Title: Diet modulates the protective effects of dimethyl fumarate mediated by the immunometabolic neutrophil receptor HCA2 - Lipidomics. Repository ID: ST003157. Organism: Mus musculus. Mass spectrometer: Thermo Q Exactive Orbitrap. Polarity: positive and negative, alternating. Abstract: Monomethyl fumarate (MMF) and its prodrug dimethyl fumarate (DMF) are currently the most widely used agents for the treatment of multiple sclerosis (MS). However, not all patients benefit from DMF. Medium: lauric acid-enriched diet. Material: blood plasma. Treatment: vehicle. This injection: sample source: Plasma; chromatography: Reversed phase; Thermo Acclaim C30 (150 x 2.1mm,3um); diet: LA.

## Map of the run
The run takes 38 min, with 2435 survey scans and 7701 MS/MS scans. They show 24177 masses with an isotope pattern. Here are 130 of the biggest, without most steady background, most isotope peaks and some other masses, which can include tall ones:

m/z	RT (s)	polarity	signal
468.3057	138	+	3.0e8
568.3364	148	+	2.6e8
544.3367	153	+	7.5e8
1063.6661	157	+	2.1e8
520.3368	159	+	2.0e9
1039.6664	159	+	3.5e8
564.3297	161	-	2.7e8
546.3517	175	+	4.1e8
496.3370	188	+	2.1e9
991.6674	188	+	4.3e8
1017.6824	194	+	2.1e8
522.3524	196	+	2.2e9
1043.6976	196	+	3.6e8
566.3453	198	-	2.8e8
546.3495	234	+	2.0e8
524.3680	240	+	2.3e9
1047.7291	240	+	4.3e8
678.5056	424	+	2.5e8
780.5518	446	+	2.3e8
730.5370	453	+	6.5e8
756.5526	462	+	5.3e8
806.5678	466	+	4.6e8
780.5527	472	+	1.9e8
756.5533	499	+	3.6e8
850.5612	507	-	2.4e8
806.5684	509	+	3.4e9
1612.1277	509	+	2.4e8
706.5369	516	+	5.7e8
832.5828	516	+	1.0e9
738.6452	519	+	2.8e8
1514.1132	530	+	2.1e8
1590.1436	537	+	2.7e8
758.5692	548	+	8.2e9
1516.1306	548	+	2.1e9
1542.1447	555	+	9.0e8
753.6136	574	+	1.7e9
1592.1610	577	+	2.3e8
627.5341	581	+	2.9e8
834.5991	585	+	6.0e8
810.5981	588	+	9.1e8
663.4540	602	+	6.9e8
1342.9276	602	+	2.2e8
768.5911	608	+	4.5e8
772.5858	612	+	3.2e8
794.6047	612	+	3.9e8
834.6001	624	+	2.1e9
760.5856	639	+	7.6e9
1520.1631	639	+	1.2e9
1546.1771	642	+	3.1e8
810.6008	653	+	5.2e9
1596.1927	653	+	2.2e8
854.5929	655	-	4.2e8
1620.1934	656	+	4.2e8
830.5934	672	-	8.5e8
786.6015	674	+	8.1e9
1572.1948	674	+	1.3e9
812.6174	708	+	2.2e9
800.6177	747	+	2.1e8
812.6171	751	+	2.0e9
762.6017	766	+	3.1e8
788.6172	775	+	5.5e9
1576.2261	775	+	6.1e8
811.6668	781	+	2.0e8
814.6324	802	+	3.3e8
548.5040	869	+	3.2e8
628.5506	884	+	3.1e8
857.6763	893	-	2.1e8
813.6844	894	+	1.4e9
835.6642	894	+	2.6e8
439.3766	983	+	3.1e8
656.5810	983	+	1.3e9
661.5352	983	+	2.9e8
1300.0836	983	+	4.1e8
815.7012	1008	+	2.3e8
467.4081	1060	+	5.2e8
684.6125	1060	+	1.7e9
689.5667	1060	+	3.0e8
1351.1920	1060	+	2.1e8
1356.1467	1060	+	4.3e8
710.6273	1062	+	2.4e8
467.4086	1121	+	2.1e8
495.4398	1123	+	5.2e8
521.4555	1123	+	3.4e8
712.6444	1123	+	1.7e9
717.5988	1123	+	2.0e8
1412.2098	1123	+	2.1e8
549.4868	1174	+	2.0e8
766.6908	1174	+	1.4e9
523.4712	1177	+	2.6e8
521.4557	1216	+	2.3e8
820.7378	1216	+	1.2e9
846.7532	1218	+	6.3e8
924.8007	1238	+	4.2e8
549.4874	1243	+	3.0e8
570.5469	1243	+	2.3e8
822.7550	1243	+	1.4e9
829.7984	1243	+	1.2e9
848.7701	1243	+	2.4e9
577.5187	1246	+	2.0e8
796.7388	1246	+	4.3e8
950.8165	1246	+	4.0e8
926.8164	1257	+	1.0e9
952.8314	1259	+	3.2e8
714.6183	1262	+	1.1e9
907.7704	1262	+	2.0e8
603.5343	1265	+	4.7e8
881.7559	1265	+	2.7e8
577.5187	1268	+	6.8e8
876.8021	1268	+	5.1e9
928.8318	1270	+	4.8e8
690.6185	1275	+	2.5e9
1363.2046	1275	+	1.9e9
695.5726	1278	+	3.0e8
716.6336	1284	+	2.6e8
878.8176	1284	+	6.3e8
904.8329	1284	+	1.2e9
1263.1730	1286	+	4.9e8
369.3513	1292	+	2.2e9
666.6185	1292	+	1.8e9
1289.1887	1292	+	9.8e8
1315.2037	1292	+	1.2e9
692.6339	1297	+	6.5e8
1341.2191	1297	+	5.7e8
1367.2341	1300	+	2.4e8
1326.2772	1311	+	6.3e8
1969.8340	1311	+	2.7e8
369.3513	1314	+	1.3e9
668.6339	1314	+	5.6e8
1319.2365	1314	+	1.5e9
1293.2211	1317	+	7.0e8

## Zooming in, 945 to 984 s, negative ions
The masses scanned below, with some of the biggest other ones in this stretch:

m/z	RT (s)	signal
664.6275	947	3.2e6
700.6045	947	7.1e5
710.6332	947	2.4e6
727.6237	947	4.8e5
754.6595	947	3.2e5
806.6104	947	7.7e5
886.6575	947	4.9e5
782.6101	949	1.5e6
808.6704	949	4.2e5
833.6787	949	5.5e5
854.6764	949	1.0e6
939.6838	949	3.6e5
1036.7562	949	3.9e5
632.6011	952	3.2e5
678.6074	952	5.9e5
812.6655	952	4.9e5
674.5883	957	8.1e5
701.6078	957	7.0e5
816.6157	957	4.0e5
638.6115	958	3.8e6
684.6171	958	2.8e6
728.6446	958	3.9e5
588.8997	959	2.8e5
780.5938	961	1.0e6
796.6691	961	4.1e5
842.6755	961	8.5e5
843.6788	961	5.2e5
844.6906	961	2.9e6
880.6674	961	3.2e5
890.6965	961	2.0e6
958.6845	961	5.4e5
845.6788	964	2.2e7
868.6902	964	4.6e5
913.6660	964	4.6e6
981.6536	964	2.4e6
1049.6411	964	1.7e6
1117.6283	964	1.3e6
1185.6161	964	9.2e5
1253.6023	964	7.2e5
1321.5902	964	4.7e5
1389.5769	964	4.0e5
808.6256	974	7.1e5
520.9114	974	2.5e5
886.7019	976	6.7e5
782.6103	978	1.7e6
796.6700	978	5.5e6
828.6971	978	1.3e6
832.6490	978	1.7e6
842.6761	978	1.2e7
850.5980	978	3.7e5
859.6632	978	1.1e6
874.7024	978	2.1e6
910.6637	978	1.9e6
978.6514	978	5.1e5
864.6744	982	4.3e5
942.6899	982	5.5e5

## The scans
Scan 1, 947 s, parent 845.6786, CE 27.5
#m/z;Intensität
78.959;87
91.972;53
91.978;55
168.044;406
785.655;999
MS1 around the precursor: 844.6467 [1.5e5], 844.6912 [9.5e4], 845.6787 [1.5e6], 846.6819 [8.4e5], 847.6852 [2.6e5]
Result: Fragments are those of a sphingomyelin. Mass fits SM 41:1;O2, C46H93N2O6P, as [M+HCOO]-.
Fragment ions: 785.655 C45H90N2O6P- loss of C2H4O2 | 168.044 C4H11NO4P- | 78.959 O3P-

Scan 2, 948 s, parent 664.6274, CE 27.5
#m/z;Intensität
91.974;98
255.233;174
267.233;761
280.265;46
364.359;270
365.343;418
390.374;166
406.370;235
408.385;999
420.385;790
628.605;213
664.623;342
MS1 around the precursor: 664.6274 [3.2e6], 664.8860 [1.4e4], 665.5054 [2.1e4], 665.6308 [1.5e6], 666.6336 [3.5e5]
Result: Tentatively the lipid Cer 42:1;O3 (C42H83NO4, [M-H]-). (p = 0.59).
Fragment ions: 664.623 C42H82NO4- (precursor) | 628.605 C42H78NO2- loss of 2 H2O | 420.385 C27H50NO2- | 408.385 C26H50NO2- | 406.370 C26H48NO2- | 390.374 C26H48NO- | 365.343 C24H45O2- | 364.359 C24H46NO- | 280.265 C18H34NO- | 267.233 C17H31O2- | 255.233 C16H31O2-

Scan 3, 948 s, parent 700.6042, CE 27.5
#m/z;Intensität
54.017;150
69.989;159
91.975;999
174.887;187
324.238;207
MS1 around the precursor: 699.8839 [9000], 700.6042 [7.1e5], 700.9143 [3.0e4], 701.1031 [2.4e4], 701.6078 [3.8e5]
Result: Appears at about the same time as scan 2, and together they fit one molecule, C42H83NO4, as [M-H]- there and [M+Cl]- here. The ion is then C42H83ClNO4-.

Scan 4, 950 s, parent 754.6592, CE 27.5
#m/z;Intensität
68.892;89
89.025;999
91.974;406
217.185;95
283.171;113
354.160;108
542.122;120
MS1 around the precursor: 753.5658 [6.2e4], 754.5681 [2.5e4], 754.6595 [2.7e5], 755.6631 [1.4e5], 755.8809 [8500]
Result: Low-mass fragments fit 89.025 C3H5O3-. Possible markers: 89.025 (lactate). Tentative formulas, best first: C45H88NO7- 0.37. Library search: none.

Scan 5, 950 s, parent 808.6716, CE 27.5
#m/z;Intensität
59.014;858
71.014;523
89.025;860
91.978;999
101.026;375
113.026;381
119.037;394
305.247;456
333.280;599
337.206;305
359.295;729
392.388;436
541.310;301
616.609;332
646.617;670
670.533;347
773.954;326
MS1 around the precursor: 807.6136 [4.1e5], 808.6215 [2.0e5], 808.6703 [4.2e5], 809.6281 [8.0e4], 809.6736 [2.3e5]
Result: Ion formula probably C48H90NO8-. Another ion of the same compound would help confirm this. (p = 0.57).
Fragment ions: 670.533 C38H72NO8- loss of C10H18 | 646.617 C42H80NO3- loss of C6H10O5 | 616.609 C41H78NO2- loss of C7H12O6 | 392.388 C26H50NO- | 359.295 C24H39O2- | 333.280 C22H37O2- | 305.247 C20H33O2- | 119.037 C4H7O4- | 113.026 C5H5O3- | 101.026 C4H5O3- | 89.025 C3H5O3- | 71.014 C3H3O2- | 59.014 C2H3O2-

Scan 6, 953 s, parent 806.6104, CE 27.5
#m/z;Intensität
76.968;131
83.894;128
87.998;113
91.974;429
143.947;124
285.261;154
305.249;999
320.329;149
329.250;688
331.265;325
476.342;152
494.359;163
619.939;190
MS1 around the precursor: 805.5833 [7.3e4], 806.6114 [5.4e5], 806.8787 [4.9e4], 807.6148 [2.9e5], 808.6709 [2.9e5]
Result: Likely formula C47H86NO7P ([M-H]-, ion C47H85NO7P-). (p = 0.71).
Fragment ions: 494.359 C25H53NO6P- | 331.265 C22H35O2- | 329.250 C22H33O2- | 305.249 C20H33O2- | 285.261 C21H33-

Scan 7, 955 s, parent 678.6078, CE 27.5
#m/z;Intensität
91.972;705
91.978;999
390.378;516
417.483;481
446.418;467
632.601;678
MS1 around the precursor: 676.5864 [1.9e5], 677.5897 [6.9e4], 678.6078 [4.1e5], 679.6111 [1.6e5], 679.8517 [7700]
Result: Ion formula probably C42H80NO5-. Some main peaks are unassigned, so the spectrum may be mixed.

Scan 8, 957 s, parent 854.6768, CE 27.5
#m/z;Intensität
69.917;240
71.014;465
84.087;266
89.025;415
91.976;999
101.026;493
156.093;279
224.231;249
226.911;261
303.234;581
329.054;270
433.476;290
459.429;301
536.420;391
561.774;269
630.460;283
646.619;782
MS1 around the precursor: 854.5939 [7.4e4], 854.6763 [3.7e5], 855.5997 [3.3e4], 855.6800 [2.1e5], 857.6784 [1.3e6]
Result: Ion formula probably C49H92NO10-. (p = 0.50).
Fragment ions: 646.619 C42H80NO3- | 630.460 C34H64NO9- | 536.420 C28H58NO8- | 433.476 C31H61- | 303.234 C20H31O2- | 101.026 C4H5O3- | 89.025 C3H5O3- | 71.014 C3H3O2-

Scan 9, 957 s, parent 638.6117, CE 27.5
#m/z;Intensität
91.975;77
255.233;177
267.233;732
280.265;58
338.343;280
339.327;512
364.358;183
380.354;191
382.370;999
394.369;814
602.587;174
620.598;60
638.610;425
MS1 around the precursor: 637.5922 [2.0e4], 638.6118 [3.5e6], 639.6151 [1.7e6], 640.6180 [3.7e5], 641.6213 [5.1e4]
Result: Ion formula probably C40H80NO4-. Another ion of the same compound would help confirm this. (p = 0.89).
Fragment ions: 638.610 C40H80NO4- (precursor) | 620.598 C40H78NO3- loss of H2O | 602.587 C40H76NO2- loss of 2 H2O | 394.369 C25H48NO2- | 382.370 C24H48NO2- | 380.354 C24H46NO2- | 364.358 C24H46NO- | 339.327 C22H43O2- | 338.343 C22H44NO- | 280.265 C18H34NO- | 267.233 C17H31O2- | 255.233 C16H31O2-

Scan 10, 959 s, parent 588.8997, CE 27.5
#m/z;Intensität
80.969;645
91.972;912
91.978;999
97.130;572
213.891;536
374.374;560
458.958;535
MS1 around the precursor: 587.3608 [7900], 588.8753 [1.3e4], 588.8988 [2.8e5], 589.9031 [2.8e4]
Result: Reads as inorganic or metal-containing ion. (p = 0.65)

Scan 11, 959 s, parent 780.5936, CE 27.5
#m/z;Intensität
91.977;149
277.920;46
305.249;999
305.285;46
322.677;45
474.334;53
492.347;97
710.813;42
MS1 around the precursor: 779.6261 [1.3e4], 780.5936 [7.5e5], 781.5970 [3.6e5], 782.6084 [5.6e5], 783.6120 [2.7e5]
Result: Formula: undetermined. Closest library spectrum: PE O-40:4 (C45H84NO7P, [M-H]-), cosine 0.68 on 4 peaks; too weak to name it.

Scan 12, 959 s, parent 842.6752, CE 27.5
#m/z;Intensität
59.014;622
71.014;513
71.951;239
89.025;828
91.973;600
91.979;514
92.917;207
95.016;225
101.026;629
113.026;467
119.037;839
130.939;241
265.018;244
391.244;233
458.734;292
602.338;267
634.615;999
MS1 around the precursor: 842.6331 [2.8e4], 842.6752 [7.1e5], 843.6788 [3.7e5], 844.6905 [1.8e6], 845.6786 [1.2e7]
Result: Ion formula probably C48H92NO10-. (p = 0.81).
Fragment ions: 634.615 C41H80NO3- | 391.244 C30H31- | 119.037 C4H7O4- | 113.026 C5H5O3- | 101.026 C4H5O3- | 89.025 C3H5O3- | 71.014 C3H3O2- | 59.014 C2H3O2-

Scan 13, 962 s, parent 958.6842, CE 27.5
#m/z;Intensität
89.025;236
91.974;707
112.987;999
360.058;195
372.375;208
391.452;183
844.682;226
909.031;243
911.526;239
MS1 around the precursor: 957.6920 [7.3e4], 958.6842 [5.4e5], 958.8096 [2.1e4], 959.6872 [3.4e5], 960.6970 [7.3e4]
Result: Ion formula probably C50H97NNaO14-. Another ion of the same compound would help confirm this. (p = 0.50).
Fragment ions: 844.682 C46H95NNaO10- loss of C4H2O4 | 89.025 C3H5O3-

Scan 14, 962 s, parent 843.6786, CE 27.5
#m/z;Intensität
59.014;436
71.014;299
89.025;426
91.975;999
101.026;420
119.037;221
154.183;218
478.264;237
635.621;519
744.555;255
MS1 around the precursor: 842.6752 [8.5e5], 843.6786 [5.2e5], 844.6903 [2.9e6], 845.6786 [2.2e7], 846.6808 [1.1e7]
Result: Ion formula probably C48H92NO10-. What was isolated is the M+1 isotope of that ion. (p = 0.76)

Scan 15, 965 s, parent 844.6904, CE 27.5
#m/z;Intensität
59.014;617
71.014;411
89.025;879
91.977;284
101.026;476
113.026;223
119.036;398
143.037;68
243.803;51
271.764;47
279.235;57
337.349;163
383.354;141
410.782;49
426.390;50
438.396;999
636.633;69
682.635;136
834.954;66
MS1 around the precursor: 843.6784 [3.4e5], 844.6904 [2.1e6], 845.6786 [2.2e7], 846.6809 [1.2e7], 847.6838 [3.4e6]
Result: Likely formula C48H95NO10 ([M-H]-, ion C48H94NO10-). (p = 0.82).
Fragment ions: 682.635 C42H84NO5- loss of C6H10O5 | 636.633 C41H82NO3- | 438.396 C27H52NO3- | 383.354 C24H47O3- | 337.349 C23H45O- | 279.235 C18H31O2- | 143.037 C6H7O4- | 119.036 C4H7O4- | 101.026 C4H5O3- | 89.025 C3H5O3- | 71.014 C3H3O2- | 59.014 C2H3O2-

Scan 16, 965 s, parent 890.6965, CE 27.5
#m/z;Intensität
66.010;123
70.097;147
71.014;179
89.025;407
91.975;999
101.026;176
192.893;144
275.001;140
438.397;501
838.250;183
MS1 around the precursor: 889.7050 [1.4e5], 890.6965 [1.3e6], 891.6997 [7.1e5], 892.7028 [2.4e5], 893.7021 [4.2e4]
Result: Elutes with scan 15, and together they fit one molecule, C48H95NO10, as [M-H]- there and [M+HCOO]- here. So this ion is probably C49H96NO12-.
Fragment ions: 438.397 C27H52NO3- | 101.026 C4H5O3- | 89.025 C3H5O3- | 71.014 C3H3O2-

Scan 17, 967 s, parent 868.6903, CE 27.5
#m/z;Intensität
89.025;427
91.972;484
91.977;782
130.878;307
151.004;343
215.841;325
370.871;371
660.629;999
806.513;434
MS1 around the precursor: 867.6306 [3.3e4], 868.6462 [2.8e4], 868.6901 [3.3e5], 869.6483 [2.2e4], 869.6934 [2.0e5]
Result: Ion formula probably C50H94NO10-. Some main peaks are unassigned, so the spectrum may be mixed.

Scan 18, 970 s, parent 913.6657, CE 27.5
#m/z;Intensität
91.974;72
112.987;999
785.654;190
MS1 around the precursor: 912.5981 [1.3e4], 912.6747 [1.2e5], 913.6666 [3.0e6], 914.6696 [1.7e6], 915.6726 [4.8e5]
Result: This mass peaks at the same time as that of scan 1, and together they fit one molecule, C46H93N2O6P, as [M+HCOO]- there and [M+HCOO+HCOONa]- here. The ion is then C48H95N2NaO10P-.

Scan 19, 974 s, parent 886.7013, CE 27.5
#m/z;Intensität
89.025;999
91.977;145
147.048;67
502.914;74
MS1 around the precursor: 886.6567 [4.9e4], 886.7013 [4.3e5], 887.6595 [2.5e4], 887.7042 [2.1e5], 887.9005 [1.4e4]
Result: Tentatively the lipid HexCer 42:1;O3 (C48H93NO9, [M+CH3COO]-). (p = 0.64).
Fragment ions: 89.025 C3H5O3-

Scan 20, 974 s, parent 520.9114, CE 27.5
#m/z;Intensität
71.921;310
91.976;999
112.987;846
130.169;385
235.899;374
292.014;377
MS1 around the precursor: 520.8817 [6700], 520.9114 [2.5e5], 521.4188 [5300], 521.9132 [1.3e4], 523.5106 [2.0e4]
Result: Reads as inorganic or metal-containing ion. (p = 0.65)

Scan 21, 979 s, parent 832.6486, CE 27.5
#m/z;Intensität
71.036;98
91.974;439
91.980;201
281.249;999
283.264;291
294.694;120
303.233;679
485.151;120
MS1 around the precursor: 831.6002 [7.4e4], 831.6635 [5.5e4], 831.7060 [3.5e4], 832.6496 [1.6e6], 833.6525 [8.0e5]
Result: Probably HexCer 41:1;O2, C47H91NO8, as [M+Cl]-. Another ion of the same compound would help confirm this. (p = 0.87).
Fragment ions: 303.233 C20H31O2- | 283.264 C18H35O2- | 281.249 C18H33O2-

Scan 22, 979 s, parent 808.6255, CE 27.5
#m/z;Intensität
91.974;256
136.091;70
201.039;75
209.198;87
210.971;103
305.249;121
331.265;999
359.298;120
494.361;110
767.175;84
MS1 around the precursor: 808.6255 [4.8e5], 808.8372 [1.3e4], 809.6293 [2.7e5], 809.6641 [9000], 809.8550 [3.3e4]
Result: Tentatively the lipid PE O-42:4 (C47H88NO7P, [M-H]-). (p = 0.50).
Fragment ions: 494.361 C25H53NO6P- | 359.298 C24H39O2- | 331.265 C22H35O2- | 305.249 C20H33O2-

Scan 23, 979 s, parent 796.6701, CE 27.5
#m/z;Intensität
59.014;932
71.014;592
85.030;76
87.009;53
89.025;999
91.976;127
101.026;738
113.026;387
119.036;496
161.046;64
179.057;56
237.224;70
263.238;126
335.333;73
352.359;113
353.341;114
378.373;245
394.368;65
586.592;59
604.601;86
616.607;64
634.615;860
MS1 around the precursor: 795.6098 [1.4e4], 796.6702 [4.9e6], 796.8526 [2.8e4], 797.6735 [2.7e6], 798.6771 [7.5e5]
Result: Appears at about the same time as scan 21, and the two masses fit one molecule, C47H91NO8, as [M+Cl]- there and [M-H]- here. Lipid HexCer 41:1;O2 (C47H91NO8, [M-H]-); chains and positions are not fixed. (p = 0.97).
Fragment ions: 634.615 C41H80NO3- loss of C6H10O5 | 616.607 C41H78NO2- loss of C6H12O6 | 604.601 C40H78NO2- loss of C7H12O6 | 586.592 C40H76NO- | 394.368 C25H48NO2- | 378.373 C25H48NO- | 353.341 C23H45O2- | 352.359 C23H46NO- | 335.333 C23H43O- | 263.238 C18H31O- | 237.224 C16H29O- | 179.057 C6H11O6- | 161.046 C6H9O5- | 119.036 C4H7O4- | 113.026 C5H5O3- | 101.026 C4H5O3- | 89.025 C3H5O3- | 87.009 C3H3O3- | 85.030 C4H5O2- | 71.014 C3H3O2- | 59.014 C2H3O2-

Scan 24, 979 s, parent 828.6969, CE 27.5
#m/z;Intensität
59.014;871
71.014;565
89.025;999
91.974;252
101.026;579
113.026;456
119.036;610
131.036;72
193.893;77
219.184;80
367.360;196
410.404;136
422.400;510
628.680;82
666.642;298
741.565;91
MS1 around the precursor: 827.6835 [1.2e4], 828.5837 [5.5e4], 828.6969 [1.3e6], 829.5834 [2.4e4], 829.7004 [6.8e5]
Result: Neutral losses: C6H10O5 to 666.642. Low-mass fragments fit 113.026 C5H5O3-, 71.014 C3H3O2-, 59.014 C2H3O2-. Possible markers: 113.026 (hexuronic acid or hexose fragment). Formula: undetermined. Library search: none.

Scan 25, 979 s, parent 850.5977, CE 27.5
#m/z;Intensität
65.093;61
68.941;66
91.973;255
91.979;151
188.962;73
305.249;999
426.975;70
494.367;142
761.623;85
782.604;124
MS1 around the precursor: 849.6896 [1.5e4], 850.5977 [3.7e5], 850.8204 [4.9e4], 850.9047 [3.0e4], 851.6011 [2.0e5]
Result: Tentatively the lipid PS O-42:5 (C48H86NO9P, [M-H]-). (p = 0.55).
Fragment ions: 305.249 C20H33O2-

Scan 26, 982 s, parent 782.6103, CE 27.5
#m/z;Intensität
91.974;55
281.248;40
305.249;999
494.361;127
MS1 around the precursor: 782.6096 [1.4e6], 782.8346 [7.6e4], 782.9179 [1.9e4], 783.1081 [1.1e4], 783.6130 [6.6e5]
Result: Formula: undetermined. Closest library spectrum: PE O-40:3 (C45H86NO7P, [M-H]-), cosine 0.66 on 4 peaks; too weak to name it.

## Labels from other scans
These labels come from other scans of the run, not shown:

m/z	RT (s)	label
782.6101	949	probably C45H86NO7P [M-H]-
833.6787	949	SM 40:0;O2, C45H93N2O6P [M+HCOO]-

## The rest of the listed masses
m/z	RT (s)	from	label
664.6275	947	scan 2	tentatively Cer 42:1;O3, C42H83NO4 [M-H]-
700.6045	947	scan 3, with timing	probably [M+Cl]- of the molecule that gives 664.6275 (tentatively Cer 42:1;O3)
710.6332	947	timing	probably [M+HCOO]- of the molecule that gives 664.6275 (tentatively Cer 42:1;O3)
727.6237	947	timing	probably [M+NO3]- of the molecule that gives 664.6275 (tentatively Cer 42:1;O3)
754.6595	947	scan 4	not assigned
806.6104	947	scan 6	probably C47H86NO7P [M-H]-
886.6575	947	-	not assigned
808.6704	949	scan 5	tentatively C48H90NO8-
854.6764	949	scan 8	tentatively C49H92NO10-
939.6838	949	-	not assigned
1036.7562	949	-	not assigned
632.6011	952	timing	probably an in-source fragment of the molecule that gives 678.6074 (tentatively C42H80NO5-)
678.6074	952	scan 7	tentatively C42H80NO5- (the spectrum may be mixed)
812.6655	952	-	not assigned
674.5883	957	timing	probably [M+Cl]- of the molecule that gives 638.6115 (tentatively C40H81NO4)
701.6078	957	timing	probably [M+NO3]- of the molecule that gives 638.6115 (tentatively C40H81NO4)
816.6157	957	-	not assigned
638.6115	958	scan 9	tentatively C40H80NO4-, which with 684.6171, 674.5883 and 701.6078 fits [M-H]- of C40H81NO4
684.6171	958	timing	probably [M+HCOO]- of the molecule that gives 638.6115 (tentatively C40H81NO4)
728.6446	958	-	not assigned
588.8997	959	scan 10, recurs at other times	probably an inorganic or metal-containing ion (perhaps background, or a peak's tail)
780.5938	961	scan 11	not assigned
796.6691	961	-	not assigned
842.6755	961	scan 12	tentatively C48H92NO10-
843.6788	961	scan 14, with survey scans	probably an isotope peak of 842.6755
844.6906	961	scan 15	probably C48H95NO10 [M-H]-
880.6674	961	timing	probably [M+Cl]- of the molecule that gives 844.6906 (C48H95NO10)
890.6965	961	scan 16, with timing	probably [M+HCOO]- of the molecule that gives 844.6906 (C48H95NO10)
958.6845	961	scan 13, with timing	tentatively C50H97NNaO14-, though it may just be [M+CF3COO]- of the molecule that gives 844.6906 (C48H95NO10)
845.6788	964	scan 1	SM 41:1;O2, C46H93N2O6P [M+HCOO]-
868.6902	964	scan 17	tentatively C50H94NO10- (the spectrum may be mixed)
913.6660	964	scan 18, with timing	probably [M+HCOO+HCOONa]- of the molecule that gives 845.6788 (SM 41:1;O2)
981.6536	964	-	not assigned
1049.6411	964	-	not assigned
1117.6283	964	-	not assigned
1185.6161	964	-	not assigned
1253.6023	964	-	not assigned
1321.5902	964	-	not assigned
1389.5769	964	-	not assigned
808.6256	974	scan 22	tentatively PE O-42:4, C47H88NO7P [M-H]-
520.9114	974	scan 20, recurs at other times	probably an inorganic or metal-containing ion (perhaps background, or a peak's tail)
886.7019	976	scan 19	tentatively HexCer 42:1;O3, C48H93NO9 [M+CH3COO]-
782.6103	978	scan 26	not assigned
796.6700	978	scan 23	HexCer 41:1;O2, C47H91NO8 [M-H]-
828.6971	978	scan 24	not assigned
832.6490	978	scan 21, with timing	probably [M+Cl]- of the molecule that gives 796.6700 (HexCer 41:1;O2)
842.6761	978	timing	probably [M+HCOO]- of the molecule that gives 796.6700 (HexCer 41:1;O2)
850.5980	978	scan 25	tentatively PS O-42:5, C48H86NO9P [M-H]-
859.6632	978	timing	probably [M+NO3]- of the molecule that gives 796.6700 (HexCer 41:1;O2)
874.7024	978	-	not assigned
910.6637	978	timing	probably [M+CF3COO]- of the molecule that gives 796.6700 (HexCer 41:1;O2)
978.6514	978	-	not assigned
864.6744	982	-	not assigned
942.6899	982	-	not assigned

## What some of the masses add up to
- At 947 s, 4 masses probably come from one molecule, tentatively Cer 42:1;O3 (C42H83NO4): 664.6275 [M-H]-, 710.6332 [M+HCOO]-, 700.6045 [M+Cl]- and 727.6237 [M+NO3]-.
- At 958 s, 4 masses probably come from one molecule, C40H81NO4: 638.6115 [M-H]-, 684.6171 [M+HCOO]-, 674.5883 [M+Cl]- and 701.6078 [M+NO3]-.
- At 961 s, 3 masses probably come from one molecule, C48H95NO10: 844.6906 [M-H]-, 890.6965 [M+HCOO]- and 880.6674 [M+Cl]-.
- At 964 s, 2 masses probably come from one molecule, SM 41:1;O2 (C46H93N2O6P): 845.6788 [M+HCOO]- and 913.6660 [M+HCOO+HCOONa]-.
- At 978 s, 5 masses probably come from one molecule, HexCer 41:1;O2 (C47H91NO8): 796.6700 [M-H]-, 842.6761 [M+HCOO]-, 832.6490 [M+Cl]-, 859.6632 [M+NO3]- and 910.6637 [M+CF3COO]-.